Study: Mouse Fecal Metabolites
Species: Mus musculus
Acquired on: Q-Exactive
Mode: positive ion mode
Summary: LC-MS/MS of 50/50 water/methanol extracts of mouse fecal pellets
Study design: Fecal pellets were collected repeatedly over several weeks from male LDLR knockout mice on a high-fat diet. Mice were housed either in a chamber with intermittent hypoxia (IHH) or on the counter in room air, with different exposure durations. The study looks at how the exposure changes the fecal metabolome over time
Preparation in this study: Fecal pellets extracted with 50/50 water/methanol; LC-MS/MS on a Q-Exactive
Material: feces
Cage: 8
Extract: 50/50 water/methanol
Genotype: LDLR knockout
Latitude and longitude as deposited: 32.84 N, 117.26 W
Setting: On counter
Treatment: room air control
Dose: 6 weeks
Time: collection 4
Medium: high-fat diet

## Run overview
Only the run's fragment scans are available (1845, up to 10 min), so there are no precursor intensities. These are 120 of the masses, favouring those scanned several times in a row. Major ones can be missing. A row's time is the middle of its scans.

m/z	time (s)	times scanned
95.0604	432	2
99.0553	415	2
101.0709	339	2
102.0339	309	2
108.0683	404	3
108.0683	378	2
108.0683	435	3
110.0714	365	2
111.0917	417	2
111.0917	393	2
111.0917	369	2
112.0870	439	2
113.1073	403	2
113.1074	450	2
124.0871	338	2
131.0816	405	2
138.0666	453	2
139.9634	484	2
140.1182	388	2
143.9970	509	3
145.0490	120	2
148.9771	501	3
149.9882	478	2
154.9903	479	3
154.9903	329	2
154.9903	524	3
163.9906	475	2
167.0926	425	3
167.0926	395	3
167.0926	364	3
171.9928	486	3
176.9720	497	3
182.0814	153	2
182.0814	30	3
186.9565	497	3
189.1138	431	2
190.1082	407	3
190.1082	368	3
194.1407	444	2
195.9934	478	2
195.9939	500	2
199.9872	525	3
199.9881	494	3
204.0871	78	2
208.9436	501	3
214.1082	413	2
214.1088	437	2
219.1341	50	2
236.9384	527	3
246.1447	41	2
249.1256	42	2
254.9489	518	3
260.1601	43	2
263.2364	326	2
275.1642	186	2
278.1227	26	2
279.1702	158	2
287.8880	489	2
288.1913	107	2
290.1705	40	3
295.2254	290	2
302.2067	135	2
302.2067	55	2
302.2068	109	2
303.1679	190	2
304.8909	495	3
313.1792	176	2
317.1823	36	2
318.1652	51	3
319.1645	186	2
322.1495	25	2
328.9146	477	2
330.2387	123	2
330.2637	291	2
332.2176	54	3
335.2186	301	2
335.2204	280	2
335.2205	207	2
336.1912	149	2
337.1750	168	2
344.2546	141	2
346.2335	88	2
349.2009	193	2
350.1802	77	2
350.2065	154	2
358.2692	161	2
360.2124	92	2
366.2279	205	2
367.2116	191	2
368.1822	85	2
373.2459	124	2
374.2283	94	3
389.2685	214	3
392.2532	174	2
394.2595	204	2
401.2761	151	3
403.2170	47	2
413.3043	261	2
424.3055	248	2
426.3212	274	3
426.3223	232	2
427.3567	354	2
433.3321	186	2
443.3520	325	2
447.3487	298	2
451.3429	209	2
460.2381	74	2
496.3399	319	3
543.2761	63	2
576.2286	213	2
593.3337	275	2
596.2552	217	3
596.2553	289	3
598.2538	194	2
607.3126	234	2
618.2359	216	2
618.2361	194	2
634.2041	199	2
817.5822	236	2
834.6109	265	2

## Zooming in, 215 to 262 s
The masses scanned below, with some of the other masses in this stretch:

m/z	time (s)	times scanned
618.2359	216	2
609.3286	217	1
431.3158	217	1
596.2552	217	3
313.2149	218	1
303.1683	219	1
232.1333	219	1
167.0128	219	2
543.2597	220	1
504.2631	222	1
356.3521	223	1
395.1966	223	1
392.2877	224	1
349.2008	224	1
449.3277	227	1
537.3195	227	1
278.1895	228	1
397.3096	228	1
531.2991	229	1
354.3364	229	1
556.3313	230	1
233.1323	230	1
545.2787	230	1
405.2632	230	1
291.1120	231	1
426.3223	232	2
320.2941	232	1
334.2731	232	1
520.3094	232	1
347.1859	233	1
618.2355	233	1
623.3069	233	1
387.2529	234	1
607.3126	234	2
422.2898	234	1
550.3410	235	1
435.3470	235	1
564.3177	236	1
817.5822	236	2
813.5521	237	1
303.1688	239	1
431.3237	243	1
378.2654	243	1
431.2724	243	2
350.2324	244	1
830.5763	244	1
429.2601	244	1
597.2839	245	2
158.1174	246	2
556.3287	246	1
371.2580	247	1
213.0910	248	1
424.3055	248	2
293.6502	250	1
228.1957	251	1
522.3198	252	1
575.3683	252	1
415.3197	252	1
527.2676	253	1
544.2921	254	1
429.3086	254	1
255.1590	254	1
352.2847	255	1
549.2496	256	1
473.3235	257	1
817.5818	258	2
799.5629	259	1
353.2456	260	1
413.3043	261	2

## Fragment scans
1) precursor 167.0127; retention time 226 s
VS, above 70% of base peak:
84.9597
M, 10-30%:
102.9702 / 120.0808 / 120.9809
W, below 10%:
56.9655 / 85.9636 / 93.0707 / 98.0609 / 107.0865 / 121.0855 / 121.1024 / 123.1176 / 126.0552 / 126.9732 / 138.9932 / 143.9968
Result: Likely inorganic or metal-containing ion. (p = 0.80)

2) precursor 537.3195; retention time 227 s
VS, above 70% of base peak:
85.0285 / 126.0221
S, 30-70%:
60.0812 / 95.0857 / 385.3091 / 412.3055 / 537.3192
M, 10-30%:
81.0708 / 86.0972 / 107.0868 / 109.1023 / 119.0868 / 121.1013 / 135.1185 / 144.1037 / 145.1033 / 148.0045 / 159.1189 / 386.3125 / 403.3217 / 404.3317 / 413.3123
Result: C25H49N2O8S+; most likely C25H48N2O8S as [M+H]+. No structure assigned. A better scan would help confirm this. (p = 0.85).
Structure candidates for C25H48N2O8S [M+H]+, most likely first:
- 17% C[N+](C)(C)CC(CC(=O)[O-])OC(=O)CCCCCCCCCCCCCCC(=O)NCCS(=O)(=O)O (in silico)
- 83% something else

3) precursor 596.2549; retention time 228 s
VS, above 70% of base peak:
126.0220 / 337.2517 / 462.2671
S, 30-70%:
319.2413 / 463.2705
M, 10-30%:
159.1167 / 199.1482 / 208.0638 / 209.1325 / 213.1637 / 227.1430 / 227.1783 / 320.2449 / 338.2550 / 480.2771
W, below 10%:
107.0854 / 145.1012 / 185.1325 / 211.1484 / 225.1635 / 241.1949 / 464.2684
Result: Fragments: 462.2671 C22H40NO9+, 337.2517 C24H33O+, 319.2413 C24H31+, 227.1430 C16H19O+, 209.1325 C16H17+, 126.0220 C2H8NO3S+. Tentatively 3-Sulfocholyltaurine, CC(CCC(=O)NCCS(=O)(=O)O)C1CCC2C3C(O)CC4CC(OS(=O)(=O)O)CCC4(C)C3CC(O)C12C or a related isomer (C26H45NO10S2, [M+H]+). (p = 0.52). Likely class: Steroids and steroid derivatives.
Structure candidates for C26H45NO10S2 [M+H]+, most likely first:
- 40% 3-Sulfocholyltaurine, CC(CCC(=O)NCCS(=O)(=O)O)C1CCC2C3C(O)CC4CC(OS(=O)(=O)O)CCC4(C)C3CC(O)C12C
- 13% CC(CCC(=O)NCCS(=O)(=O)O)C1CCC2C3C(OS(=O)(=O)O)CC4CC(O)CCC4(C)C3CC(O)C12C
- 6% CC(CCC(=O)NCCS(=O)(=O)O)C1CCC2C3C(OS(=O)(=O)O)C(O)C4CC(O)CCC4(C)C3CCC12C
- 41% something else

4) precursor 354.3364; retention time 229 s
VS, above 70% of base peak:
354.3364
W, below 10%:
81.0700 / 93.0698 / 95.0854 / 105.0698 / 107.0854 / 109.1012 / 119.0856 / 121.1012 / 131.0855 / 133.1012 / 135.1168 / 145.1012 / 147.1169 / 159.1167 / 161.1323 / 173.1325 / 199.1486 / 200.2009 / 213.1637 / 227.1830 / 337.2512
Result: By mass alone: 145.1012 C11H13+, 133.1012 C10H13+, 107.0854 C8H11+, 95.0854 C7H11+, 81.0700 C6H9+. No confident formula. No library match.

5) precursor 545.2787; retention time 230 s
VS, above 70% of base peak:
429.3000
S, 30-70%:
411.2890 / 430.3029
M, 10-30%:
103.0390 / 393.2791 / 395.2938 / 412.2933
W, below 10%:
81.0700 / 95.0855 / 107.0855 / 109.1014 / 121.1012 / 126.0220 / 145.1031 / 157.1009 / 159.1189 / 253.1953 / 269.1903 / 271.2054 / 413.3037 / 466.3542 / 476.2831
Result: By mass alone: 157.1009 C12H13+, 109.1014 C8H13+, 103.0390 C4H7O3+, 95.0855 C7H11+, 81.0700 C6H9+. No confident formula. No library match.

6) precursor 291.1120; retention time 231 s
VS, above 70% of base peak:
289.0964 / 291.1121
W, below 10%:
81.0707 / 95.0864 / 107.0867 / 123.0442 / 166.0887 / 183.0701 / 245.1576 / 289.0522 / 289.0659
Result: Formula candidates: C10H19N4O4S+ 0.13. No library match.

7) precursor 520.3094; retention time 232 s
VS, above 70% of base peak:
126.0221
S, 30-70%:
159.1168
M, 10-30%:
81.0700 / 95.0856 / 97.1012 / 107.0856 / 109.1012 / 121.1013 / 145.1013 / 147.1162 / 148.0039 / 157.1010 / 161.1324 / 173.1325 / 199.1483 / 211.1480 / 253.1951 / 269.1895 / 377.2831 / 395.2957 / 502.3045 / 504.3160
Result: By mass alone: 161.1324 C12H17+, 159.1168 C12H15+, 109.1012 C8H13+, 95.0856 C7H11+, 81.0700 C6H9+. Formula candidates: C29H46NO5S+ 0.47. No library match. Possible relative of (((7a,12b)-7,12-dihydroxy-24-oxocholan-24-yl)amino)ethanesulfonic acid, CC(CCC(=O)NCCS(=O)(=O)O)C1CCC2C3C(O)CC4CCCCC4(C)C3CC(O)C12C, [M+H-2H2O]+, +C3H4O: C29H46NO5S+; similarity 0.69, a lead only.

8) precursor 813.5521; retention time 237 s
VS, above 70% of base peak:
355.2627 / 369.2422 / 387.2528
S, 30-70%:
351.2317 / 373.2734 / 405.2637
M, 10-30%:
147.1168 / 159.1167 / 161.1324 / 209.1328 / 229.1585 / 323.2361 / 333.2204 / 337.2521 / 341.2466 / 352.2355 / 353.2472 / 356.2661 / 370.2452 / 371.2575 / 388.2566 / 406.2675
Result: Fragments: 387.2528 C24H35O4+, 369.2422 C24H33O3+, 355.2627 C24H35O2+, 351.2317 C24H31O2+. Ion formula probably C48H77O10+. (p = 0.79) Likely class: Steroids and steroid derivatives.

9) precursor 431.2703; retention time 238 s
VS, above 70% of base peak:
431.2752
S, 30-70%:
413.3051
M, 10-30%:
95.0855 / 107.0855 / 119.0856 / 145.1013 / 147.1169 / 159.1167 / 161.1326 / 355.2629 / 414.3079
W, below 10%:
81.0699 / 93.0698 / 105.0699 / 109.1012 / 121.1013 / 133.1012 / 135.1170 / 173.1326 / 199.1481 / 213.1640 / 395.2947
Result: Precursor loses HCl to 395.2947. By mass alone: 159.1167 C12H15+, 147.1169 C11H15+, 145.1013 C11H13+, 119.0856 C9H11+, 107.0855 C8H11+. No confident formula. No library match.

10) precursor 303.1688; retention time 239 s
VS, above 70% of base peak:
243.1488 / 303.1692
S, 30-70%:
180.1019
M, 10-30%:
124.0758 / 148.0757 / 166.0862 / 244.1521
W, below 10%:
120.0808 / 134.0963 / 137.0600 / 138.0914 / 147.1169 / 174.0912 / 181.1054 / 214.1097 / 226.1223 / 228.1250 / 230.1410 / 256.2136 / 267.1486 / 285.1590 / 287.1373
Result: Precursor loses C2H4O2 to 243.1488. Fragments: 243.1488 C15H19N2O+, 180.1019 C10H14NO2+. Tentatively CCC1=C(C)C(=O)NC1=Cc1[nH]c(C)c(CCC(=O)O)c1C or a related isomer (C17H22N2O3, [M+H]+). (p = 0.51).
Structure candidates for C17H22N2O3 [M+H]+, most likely first:
- 36% CCC1=C(C)C(=O)NC1=Cc1[nH]c(C)c(CCC(=O)O)c1C
- 3% CCC1=C(CC)C(=Cc2[nH]cc(CCC(=O)O)c2C)NC1=O
- 61% something else

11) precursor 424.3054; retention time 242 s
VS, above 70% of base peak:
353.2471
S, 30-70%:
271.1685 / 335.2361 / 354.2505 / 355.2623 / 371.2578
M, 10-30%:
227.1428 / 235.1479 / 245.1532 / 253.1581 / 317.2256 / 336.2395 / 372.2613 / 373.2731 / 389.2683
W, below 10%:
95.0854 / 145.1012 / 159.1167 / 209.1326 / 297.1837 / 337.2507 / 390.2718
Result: Precursor loses H2O + NH3 to 389.2683. Assigned product ions: 353.2471 C24H33O2+, 335.2361 C24H31O+. Likely 7-Ketodeoxycholic acid, CC(CCC(=O)O)C1CCC2C3C(=O)CC4CC(O)CCC4(C)C3CC(O)C12C or a close isomer (C24H38O5, [M+NH4]+). (p = 0.81). Likely class: Steroids and steroid derivatives.
Structure candidates for C24H38O5 [M+NH4]+, most likely first:
- 45% 7-Ketodeoxycholic acid, CC(CCC(=O)O)C1CCC2C3C(=O)CC4CC(O)CCC4(C)C3CC(O)C12C
- 55% something else

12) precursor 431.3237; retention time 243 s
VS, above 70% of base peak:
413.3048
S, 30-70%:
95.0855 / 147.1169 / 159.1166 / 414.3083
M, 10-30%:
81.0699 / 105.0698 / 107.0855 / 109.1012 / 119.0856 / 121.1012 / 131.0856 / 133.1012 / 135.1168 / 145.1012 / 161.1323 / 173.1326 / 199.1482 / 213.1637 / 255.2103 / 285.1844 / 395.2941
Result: By mass alone: 159.1166 C12H15+, 147.1169 C11H15+, 145.1012 C11H13+, 95.0855 C7H11+, 81.0699 C6H9+. No confident formula. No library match.

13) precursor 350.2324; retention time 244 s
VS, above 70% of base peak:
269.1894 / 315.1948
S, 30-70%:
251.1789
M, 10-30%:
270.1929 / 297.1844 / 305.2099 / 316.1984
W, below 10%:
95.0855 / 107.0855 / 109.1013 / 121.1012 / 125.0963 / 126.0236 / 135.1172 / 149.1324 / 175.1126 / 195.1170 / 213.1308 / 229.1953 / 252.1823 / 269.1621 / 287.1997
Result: Precursor loses H2O + NH3 to 315.1948, CH3NO to 305.2099. Fragments: 315.1948 C20H27O3+, 269.1894 C19H25O+. Tentatively CC(C)(O)c1ccc2c(c1)C(O)CC1C(C)(C(=O)O)CCCC21C or a related isomer (C20H28O4, [M+NH4]+). (p = 0.64).
Structure candidates for C20H28O4 [M+NH4]+, most likely first:
- 28% CC(C)(O)c1ccc2c(c1)C(O)CC1C(C)(C(=O)O)CCCC21C
- 12% CC(CO)c1ccc2c(c1)C(O)CC1C(C)(C(=O)O)CCCC21C
- 5% 1beta,7beta-Dihydroxydehydroabietic acid, CC(C)c1ccc2c(c1)C(O)CC1C(C)(C(=O)O)CCC(O)C21C
- 3% CC(C)(O)c1ccc2c(c1)CCC1C(C)(C(=O)O)CCC(O)C21C
- 3% CC(O)(CO)c1ccc2c(c1)CCC1C(C)(C(=O)O)CCCC21C
- 49% something else

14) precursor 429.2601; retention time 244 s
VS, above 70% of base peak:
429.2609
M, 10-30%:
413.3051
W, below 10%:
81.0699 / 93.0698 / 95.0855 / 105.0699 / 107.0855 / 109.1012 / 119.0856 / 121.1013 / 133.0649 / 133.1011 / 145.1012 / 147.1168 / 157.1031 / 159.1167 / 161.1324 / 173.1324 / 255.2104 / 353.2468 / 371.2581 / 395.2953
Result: Elutes with scan 11, and together they fit one molecule, C24H38O5, as [M+NH4]+ there and [M+Na]+ here. The ion is then C24H38NaO5+.
Structure candidates for C24H38O5 [M+Na]+, most likely first:
- 9% 3alpha,6beta,7beta-Trihydroxy-5beta-chol-22-en-24-oic Acid, CC(C=CC(=O)O)C1CCC2C3C(O)C(O)C4CC(O)CCC4(C)C3CCC12C
- 9% 7-Ketodeoxycholic acid, CC(CCC(=O)O)C1CCC2C3C(=O)CC4CC(O)CCC4(C)C3CC(O)C12C
- 82% something else

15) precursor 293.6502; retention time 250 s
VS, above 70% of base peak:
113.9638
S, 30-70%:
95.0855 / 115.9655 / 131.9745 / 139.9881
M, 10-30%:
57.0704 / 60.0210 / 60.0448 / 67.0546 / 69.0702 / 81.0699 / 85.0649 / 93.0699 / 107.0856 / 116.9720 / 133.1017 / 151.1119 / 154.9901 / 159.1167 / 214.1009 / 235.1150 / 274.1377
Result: By mass alone: 93.0699 C7H9+, 81.0699 C6H9+, 69.0702 C5H9+, 67.0546 C5H7+, 60.0448 C2H6NO+. No confident formula. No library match.

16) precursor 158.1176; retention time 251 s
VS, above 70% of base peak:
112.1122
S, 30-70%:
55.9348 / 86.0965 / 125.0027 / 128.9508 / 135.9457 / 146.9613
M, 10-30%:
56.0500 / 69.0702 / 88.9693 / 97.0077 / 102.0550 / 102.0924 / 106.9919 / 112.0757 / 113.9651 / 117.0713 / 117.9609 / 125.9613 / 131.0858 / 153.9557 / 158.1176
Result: Precursor loses CH2O2 to 112.1122, C2H6O to 112.0757, C4H8 to 102.0550. Composition C8H16NO2+; not identified further. A better scan would help confirm this. Much of the strong signal is not assigned to this ion.

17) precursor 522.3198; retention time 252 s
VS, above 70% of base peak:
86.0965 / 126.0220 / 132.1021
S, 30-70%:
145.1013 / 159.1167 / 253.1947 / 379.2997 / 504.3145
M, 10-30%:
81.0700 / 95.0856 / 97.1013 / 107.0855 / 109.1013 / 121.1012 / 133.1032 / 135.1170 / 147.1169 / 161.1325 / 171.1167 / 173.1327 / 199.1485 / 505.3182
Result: By mass alone: 161.1325 C12H17+, 159.1167 C12H15+, 145.1013 C11H13+, 107.0855 C8H11+, 86.0965 C5H12N+. Possible markers: 86.0965 (leucine or isoleucine immonium). No confident formula. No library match.

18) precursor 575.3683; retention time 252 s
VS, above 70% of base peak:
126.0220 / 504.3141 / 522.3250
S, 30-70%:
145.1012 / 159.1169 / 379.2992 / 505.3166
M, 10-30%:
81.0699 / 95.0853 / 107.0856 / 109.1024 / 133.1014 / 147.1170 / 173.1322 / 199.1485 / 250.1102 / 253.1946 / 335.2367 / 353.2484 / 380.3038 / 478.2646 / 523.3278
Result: Peaks explained: 504.3141 C29H46NO4S+, 126.0220 C2H8NO3S+. Tentatively CC(CCCC(C)C1CCC2C3C(O)CC4CC(O)CCC4(C)C3CC(O)C12C)C(=O)NCCS(=O)(=O)O or a related isomer (C29H51NO7S, [M+NH4]+). (p = 0.52). Likely class: Steroids and steroid derivatives.
Structure candidates for C29H51NO7S [M+NH4]+, most likely first:
- 27% CC(CCCC(C)C1CCC2C3C(O)CC4CC(O)CCC4(C)C3CC(O)C12C)C(=O)NCCS(=O)(=O)O
- 3% CC(CCCC(C)C1CCC2C3C(O)CC4CC(O)CC(O)C4(C)C3CCC12C)C(=O)NCCS(=O)(=O)O
- 70% something else

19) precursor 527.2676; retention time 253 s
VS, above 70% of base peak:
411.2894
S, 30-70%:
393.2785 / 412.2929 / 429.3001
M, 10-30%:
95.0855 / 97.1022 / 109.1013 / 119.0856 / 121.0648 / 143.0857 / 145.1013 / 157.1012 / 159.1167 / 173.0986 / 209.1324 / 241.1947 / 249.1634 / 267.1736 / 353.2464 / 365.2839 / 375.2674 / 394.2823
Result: Peaks explained: 429.3001 C27H41O4+, 145.1013 C11H13+. C27H43O8S+; most likely C27H42O8S as [M+H]+. No structure assigned. (p = 0.76) Likely class: Steroids and steroid derivatives.

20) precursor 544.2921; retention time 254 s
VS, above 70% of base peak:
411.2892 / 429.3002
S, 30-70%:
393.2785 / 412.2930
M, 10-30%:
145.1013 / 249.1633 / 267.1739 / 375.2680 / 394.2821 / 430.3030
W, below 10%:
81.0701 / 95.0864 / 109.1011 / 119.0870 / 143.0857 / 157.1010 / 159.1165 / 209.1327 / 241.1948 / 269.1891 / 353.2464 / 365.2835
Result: Appears at about the same time as scan 19, and the two masses fit one molecule, C27H42O8S, as [M+H]+ there and [M+NH4]+ here. So this ion is probably C27H46NO8S+.

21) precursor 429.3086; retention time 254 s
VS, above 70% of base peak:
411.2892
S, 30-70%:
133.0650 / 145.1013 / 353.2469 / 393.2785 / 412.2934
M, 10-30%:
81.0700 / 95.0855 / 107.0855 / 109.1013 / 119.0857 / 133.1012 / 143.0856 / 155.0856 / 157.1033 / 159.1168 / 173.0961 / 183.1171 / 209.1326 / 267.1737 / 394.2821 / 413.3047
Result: By mass alone: 159.1168 C12H15+, 145.1013 C11H13+, 107.0855 C8H11+, 95.0855 C7H11+, 81.0700 C6H9+. No confident formula. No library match.

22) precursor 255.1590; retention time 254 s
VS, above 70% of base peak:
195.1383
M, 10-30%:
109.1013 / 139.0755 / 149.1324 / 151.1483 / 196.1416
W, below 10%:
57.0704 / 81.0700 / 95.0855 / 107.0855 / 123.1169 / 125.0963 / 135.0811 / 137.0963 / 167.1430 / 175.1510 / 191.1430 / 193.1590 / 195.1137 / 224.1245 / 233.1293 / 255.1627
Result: Precursor loses C2H4O2 to 195.1383, C6H10O4 to 109.1013. Assigned ions: 195.1383 C12H19O2+, 139.0755 C8H11O2+, 109.1013 C8H13+. C14H23O4+; most likely C14H22O4 as [M+H]+. No structure assigned. (p = 0.90)

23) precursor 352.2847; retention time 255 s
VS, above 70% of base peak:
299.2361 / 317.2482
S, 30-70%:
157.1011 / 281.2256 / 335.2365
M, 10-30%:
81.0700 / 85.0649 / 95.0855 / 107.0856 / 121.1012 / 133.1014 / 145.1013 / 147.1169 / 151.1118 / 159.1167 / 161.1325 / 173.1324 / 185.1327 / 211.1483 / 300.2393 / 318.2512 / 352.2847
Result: Precursor loses H2O + NH3 to 317.2482. Fragments: 317.2482 C21H33O2+, 299.2361 C21H31O+. C21H38NO3+; most likely C21H34O3 as [M+NH4]+. No structure assigned. (p = 0.74).
Structure candidates for C21H34O3 [M+NH4]+, most likely first:
- 34% CC(=O)C1CCC2C3CC(O)C4CC(O)CCC4(C)C3CCC12C
- 24% 5alpha-pregnan-3alpha,11beta-diol-20-one, CC(=O)C1CCC2C3CCC4CC(O)CCC4(C)C3C(O)CC12C
- 7% CC(=O)C1(O)CCC2C3CCC4CC(O)CCC4(C)C3CCC21C
- 6% 3alpha,12alpha-Dihydroxy-5beta-pregnan-20-one, CC(=O)C1CCC2C3CCC4CC(O)CCC4(C)C3CC(O)C12C
- 3% CCC1C(=O)CC2C3CCC4CC(O)C(O)CC4(C)C3CCC12C
- 26% something else

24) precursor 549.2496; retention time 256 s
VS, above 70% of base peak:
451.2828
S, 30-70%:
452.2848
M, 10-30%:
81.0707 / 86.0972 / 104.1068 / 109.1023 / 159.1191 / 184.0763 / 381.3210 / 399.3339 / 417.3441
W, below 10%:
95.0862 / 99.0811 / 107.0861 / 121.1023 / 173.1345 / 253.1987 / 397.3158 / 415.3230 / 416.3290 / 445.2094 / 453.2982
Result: Appears at about the same time as scan 19, and together they fit one molecule, C27H42O8S, as [M+H]+ there and [M+Na]+ here. Going by this scan only: By mass alone: 109.1023 C8H13+, 104.1068 C5H14NO+, 95.0862 C7H11+, 86.0972 C5H12N+, 81.0707 C6H9+. Possible markers: 104.1068 (choline). No confident formula. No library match.

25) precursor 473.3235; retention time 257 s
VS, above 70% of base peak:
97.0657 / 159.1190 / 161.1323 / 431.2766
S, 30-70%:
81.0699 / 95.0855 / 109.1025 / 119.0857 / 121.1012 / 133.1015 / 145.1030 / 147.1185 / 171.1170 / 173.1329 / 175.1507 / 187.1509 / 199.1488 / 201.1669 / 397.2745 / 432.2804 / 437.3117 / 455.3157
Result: Precursor loses H2O to 455.3157, C3H6 to 431.2766. C29H45O5+; most likely C29H44O5 as [M+H]+. No structure assigned. A better scan would help confirm this. (p = 0.73)

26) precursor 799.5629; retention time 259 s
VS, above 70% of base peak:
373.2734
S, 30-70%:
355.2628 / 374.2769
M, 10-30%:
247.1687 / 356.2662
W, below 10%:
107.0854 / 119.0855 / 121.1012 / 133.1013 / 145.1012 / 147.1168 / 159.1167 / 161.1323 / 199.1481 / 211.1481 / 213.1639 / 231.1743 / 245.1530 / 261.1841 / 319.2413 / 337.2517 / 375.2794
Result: By mass alone: 161.1323 C12H17+, 159.1167 C12H15+, 147.1168 C11H15+, 145.1012 C11H13+, 107.0854 C8H11+. No confident formula. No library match.

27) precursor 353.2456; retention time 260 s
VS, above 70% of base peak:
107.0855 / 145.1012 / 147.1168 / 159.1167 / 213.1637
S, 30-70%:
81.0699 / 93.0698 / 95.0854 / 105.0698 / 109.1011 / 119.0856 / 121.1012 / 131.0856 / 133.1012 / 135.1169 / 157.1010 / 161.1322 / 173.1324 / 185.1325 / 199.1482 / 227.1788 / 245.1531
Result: Ion formula probably C24H33O2+. A better scan would help confirm this. (p = 0.89)

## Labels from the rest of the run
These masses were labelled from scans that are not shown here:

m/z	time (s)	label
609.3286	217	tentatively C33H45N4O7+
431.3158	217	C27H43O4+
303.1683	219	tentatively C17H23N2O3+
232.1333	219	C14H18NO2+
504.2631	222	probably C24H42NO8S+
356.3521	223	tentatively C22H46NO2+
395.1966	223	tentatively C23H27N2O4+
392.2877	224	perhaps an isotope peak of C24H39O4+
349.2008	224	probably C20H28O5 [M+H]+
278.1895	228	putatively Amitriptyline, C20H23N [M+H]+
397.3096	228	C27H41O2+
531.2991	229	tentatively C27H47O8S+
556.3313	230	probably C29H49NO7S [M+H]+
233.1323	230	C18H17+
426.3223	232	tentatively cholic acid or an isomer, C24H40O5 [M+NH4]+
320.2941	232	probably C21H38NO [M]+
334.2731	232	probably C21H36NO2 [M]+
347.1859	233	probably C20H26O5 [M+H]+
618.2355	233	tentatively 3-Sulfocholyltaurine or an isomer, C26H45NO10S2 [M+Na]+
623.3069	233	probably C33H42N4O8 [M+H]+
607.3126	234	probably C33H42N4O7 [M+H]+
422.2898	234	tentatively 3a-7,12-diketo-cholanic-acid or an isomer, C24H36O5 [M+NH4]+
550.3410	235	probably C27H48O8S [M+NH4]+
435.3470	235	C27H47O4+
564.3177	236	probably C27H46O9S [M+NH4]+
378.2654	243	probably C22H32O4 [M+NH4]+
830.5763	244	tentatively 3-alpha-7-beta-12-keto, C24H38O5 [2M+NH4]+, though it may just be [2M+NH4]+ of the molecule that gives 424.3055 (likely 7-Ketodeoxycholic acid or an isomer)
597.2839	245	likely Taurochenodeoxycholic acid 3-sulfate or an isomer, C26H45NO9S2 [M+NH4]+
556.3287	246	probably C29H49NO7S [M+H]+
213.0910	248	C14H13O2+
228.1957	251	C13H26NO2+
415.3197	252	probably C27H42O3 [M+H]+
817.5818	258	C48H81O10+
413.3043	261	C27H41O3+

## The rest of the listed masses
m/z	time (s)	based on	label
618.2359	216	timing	probably [M+Na]+ of the molecule that gives 596.2552 (tentatively 3-Sulfocholyltaurine or an isomer)
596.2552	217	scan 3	tentatively 3-Sulfocholyltaurine or an isomer, C26H45NO10S2 [M+H]+
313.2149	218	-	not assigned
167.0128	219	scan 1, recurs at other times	probably an inorganic or metal-containing ion (perhaps background, or a peak's tail)
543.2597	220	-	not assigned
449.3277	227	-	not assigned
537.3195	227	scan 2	probably C25H48N2O8S [M+H]+
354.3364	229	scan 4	not assigned
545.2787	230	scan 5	not assigned
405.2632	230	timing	probably [M+H]+ of the molecule that gives 422.2898 (tentatively 3a-7,12-diketo-cholanic-acid or an isomer)
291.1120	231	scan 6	not assigned
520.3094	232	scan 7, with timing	probably [M+H-2H2O]+ of the molecule that gives 556.3313 (C29H49NO7S)
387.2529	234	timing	probably [M+H-H2O]+ of the molecule that gives 422.2898 (tentatively 3a-7,12-diketo-cholanic-acid or an isomer)
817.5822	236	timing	probably [2M+H]+ of the molecule that gives 426.3223 (tentatively cholic acid or an isomer)
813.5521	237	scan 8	tentatively C48H77O10+
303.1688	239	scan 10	tentatively CCC1=C(C)C(=O)NC1=Cc1[nH]c(C)c(CCC(=O)O)c1C or an isomer, C17H22N2O3 [M+H]+
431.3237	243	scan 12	not assigned
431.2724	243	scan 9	not assigned
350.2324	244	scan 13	tentatively CC(C)(O)c1ccc2c(c1)C(O)CC1C(C)(C(=O)O)CCCC21C or an isomer, C20H28O4 [M+NH4]+
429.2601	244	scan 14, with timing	probably [M+Na]+ of the molecule that gives 424.3055 (likely 7-Ketodeoxycholic acid or an isomer)
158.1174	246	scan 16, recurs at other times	probably C8H16NO2+ (the spectrum may be mixed) (perhaps background, or a peak's tail)
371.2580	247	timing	probably [M+H-2H2O]+ of the molecule that gives 424.3055 (likely 7-Ketodeoxycholic acid or an isomer)
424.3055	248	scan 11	likely 7-Ketodeoxycholic acid or an isomer, C24H38O5 [M+NH4]+
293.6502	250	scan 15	not assigned
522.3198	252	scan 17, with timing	probably [M+H-2H2O]+ of the molecule that gives 575.3683 (C29H51NO7S)
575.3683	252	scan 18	tentatively CC(CCCC(C)C1CCC2C3C(O)CC4CC(O)CCC4(C)C3CC(O)C12C)C(=O)NCCS(=O)(=O)O or an isomer, C29H51NO7S [M+NH4]+
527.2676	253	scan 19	probably C27H42O8S [M+H]+
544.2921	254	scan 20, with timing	probably [M+NH4]+ of the molecule that gives 527.2676 (C27H42O8S)
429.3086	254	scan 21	not assigned
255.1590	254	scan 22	probably C14H22O4 [M+H]+
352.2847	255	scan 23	probably C21H34O3 [M+NH4]+
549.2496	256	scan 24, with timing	probably [M+Na]+ of the molecule that gives 527.2676 (C27H42O8S)
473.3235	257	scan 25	probably C29H44O5 [M+H]+
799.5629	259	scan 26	not assigned
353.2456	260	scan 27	tentatively C24H33O2+

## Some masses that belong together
- At 217 s, 2 masses probably come from one molecule, tentatively 3-Sulfocholyltaurine or an isomer (C26H45NO10S2): 596.2552 [M+H]+ and 618.2359 [M+Na]+.
- At 230 s, 2 masses probably come from one molecule, C29H49NO7S: 556.3313 [M+H]+ and 520.3094 [M+H-2H2O]+.
- At 232 s, 2 masses probably come from one molecule, tentatively cholic acid or an isomer (C24H40O5): 426.3223 [M+NH4]+ and 817.5822 [2M+H]+.
- At 234 s, 3 masses probably come from one molecule, tentatively 3a-7,12-diketo-cholanic-acid or an isomer (C24H36O5): 422.2898 [M+NH4]+, 405.2632 [M+H]+ and 387.2529 [M+H-H2O]+.
- At 248 s, 3 masses probably come from one molecule, likely 7-Ketodeoxycholic acid or an isomer (C24H38O5): 424.3055 [M+NH4]+, 429.2601 [M+Na]+ and 371.2580 [M+H-2H2O]+.
- At 252 s, 2 masses probably come from one molecule, tentatively CC(CCCC(C)C1CCC2C3C(O)CC4CC(O)CCC4(C)C3CC(O)C12C)C(=O)NCCS(=O)(=O)O or an isomer (C29H51NO7S): 575.3683 [M+NH4]+ and 522.3198 [M+H-2H2O]+.
- At 253 s, 3 masses probably come from one molecule, C27H42O8S: 527.2676 [M+H]+, 549.2496 [M+Na]+ and 544.2921 [M+NH4]+.